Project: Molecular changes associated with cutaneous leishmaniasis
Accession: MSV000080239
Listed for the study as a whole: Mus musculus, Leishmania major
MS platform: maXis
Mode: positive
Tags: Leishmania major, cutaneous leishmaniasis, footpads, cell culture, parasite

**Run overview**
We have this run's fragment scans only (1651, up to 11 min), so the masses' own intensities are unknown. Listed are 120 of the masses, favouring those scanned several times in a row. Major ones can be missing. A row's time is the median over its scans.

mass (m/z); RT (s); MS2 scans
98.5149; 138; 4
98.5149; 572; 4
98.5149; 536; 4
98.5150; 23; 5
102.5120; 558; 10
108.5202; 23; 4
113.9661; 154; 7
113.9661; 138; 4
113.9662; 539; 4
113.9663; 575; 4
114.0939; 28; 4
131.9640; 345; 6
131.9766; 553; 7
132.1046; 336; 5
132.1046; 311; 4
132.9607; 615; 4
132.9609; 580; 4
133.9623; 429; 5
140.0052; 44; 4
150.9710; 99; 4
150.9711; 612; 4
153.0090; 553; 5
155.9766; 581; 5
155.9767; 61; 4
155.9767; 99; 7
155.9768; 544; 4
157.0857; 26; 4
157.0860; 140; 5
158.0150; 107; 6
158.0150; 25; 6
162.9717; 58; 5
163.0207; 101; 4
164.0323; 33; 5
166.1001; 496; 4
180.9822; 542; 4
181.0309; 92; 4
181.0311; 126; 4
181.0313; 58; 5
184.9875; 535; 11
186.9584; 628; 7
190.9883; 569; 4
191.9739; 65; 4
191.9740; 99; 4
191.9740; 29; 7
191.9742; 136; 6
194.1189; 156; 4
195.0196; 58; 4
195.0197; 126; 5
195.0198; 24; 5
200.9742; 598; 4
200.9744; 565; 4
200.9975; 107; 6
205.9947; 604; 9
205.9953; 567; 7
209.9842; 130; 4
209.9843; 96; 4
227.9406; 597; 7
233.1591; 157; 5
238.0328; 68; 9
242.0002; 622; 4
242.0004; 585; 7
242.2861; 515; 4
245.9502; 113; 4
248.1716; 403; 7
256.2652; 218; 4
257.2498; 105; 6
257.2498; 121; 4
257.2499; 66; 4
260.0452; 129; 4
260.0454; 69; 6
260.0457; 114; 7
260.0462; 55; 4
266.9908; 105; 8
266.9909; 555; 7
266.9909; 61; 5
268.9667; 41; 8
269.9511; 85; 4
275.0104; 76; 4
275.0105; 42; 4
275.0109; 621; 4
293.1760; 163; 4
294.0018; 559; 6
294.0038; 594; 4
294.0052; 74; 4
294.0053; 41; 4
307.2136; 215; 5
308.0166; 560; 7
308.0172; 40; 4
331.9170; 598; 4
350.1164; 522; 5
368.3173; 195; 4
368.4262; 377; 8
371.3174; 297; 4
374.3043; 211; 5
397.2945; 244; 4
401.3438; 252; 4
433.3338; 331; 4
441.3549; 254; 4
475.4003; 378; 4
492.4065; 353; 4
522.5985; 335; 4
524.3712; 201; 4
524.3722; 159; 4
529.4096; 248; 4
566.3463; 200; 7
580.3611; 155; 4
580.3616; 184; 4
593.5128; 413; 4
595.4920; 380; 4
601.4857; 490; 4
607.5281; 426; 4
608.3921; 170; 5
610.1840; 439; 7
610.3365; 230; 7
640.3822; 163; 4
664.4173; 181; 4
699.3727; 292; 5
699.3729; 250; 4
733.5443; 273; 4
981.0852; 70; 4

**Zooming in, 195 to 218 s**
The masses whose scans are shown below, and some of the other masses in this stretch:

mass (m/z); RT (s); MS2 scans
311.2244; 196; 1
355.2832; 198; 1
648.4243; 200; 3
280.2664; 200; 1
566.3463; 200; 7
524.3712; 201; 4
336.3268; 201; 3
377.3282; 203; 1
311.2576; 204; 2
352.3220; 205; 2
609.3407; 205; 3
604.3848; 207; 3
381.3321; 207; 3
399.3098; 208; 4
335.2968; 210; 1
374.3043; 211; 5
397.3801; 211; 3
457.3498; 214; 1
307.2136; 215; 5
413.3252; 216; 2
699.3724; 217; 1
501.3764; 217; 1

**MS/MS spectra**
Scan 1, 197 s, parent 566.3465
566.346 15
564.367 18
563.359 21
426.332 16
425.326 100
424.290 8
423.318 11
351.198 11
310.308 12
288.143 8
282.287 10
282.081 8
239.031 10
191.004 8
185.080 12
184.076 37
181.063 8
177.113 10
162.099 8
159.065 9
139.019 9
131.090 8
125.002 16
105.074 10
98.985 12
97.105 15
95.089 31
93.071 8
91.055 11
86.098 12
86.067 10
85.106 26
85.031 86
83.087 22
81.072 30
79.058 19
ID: The ion is C27H53NO9P+.

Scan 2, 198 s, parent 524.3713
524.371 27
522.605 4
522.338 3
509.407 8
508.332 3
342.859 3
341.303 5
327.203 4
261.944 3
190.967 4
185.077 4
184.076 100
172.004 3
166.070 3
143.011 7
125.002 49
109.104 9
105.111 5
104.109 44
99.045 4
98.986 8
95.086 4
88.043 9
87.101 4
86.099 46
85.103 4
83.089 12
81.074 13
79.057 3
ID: The ion is C26H55NO7P+.
Peaks:
524.371: precursor
341.303: C21H41O3+ (loss of C5H14NO4P)
104.109: C5H14NO+
98.986: H4O4P+

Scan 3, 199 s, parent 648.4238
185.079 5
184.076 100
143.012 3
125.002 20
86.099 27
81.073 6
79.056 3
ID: Ion formula probably C33H63NO9P+.
Peaks:
125.002: C2H6O4P+

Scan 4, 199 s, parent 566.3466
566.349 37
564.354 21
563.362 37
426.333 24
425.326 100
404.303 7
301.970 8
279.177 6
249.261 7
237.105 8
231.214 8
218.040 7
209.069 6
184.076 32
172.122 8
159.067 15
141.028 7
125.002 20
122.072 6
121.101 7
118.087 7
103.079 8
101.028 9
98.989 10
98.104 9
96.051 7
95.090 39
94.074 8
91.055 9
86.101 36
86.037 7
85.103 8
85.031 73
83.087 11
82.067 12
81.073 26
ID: The ion is C27H53NO9P+. This scan alone may not settle the call.

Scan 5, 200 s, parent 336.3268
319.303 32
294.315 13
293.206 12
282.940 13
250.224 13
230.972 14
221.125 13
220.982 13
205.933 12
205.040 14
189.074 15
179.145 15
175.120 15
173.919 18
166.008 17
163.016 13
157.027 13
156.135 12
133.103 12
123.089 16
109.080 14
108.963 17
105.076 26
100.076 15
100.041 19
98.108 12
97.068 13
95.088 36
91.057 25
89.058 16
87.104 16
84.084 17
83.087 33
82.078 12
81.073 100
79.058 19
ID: Ion formula probably C22H42NO+. Much of the strong signal is not assigned to this ion.

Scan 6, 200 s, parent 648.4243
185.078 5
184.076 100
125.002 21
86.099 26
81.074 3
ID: Ion formula probably C33H63NO9P+.

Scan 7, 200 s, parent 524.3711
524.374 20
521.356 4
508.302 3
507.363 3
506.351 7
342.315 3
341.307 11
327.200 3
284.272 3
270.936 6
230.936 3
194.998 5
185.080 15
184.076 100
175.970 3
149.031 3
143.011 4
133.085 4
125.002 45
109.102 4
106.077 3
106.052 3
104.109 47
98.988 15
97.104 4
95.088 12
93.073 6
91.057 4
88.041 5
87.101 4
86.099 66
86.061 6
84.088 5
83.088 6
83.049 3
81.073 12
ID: The ion is C26H55NO7P+. Class: Glycerophospholipids.
Peaks:
524.374: precursor
341.307: C21H41O3+ (loss of C5H14NO4P)
143.011: C2H8O5P+
109.102: C8H13+
104.109: C5H14NO+
86.061: C4H8NO+

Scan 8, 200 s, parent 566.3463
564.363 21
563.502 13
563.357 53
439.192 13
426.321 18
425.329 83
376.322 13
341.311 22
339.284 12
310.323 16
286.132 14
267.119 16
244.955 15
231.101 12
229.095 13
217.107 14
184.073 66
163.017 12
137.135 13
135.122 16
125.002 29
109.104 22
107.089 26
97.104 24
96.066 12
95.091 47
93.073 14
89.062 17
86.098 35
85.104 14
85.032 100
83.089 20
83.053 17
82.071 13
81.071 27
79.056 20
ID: The ion is C27H53NO9P+. This scan alone may not settle the call.

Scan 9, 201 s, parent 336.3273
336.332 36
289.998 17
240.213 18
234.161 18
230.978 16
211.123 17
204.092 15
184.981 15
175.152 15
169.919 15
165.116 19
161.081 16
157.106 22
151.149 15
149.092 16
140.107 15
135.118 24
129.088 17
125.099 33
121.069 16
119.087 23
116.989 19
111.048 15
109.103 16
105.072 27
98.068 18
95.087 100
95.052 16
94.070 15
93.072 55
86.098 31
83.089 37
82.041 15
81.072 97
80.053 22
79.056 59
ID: No formula scored well. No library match.

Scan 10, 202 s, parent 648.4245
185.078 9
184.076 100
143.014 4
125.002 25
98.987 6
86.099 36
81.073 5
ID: Ion formula probably C33H63NO9P+.

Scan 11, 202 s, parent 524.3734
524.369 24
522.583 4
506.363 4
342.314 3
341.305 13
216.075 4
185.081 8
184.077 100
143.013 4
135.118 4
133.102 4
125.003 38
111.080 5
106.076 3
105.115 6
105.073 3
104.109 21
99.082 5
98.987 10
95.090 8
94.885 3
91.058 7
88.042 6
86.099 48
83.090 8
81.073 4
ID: The ion is C26H55NO7P+. Class: Glycerophospholipids.
Peaks:
524.369: precursor
506.363: C26H53NO6P+ (loss of H2O)
341.305: C21H41O3+ (loss of C5H14NO4P)
184.077: C12H10NO+
135.118: C10H15+
111.080: C7H11O+
104.109: C5H14NO+
99.082: C6H11O+

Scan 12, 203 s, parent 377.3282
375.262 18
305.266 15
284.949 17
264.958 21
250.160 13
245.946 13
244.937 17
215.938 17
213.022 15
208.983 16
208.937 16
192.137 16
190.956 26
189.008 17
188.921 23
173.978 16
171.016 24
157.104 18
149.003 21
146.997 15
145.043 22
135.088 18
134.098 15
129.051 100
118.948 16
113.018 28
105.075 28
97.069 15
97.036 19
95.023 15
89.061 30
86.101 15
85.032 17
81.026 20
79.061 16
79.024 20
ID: No formula scored well. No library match.

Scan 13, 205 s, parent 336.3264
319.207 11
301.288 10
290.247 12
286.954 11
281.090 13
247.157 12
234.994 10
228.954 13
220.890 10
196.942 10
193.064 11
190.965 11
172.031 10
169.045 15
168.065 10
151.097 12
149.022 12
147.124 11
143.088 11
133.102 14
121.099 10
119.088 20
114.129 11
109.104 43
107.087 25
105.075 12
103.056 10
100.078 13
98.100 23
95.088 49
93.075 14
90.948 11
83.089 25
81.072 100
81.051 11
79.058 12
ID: No formula scored well. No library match.

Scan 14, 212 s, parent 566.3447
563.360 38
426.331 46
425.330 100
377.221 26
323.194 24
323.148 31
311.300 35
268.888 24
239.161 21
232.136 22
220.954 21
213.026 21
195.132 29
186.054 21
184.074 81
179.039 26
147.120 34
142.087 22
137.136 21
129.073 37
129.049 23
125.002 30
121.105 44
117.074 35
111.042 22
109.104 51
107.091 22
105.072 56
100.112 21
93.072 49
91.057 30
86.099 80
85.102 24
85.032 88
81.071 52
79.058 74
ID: Precursor loses C2H8NO4P to 425.330. No formula scored well. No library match.

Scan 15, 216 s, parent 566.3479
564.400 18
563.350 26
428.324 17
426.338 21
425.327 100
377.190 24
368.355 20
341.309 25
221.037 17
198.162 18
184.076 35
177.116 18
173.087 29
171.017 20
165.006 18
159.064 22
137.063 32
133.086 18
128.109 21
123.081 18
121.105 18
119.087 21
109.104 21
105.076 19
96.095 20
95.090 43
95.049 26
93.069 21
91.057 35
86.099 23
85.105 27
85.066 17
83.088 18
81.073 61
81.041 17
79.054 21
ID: Precursor loses C2H8NO4P to 425.327. No formula scored well. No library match.

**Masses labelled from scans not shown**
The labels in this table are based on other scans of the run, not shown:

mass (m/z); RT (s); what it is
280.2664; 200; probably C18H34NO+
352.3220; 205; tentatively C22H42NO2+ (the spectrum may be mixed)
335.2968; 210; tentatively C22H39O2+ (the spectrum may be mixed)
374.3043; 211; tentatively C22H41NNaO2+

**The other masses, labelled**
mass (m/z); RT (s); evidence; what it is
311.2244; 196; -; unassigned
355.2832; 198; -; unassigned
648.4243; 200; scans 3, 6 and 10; tentatively C33H63NO9P+
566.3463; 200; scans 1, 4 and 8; probably C27H53NO9P+
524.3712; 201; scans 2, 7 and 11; C26H55NO7P+
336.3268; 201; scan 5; tentatively C22H42NO+ (the spectrum may be mixed)
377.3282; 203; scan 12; unassigned
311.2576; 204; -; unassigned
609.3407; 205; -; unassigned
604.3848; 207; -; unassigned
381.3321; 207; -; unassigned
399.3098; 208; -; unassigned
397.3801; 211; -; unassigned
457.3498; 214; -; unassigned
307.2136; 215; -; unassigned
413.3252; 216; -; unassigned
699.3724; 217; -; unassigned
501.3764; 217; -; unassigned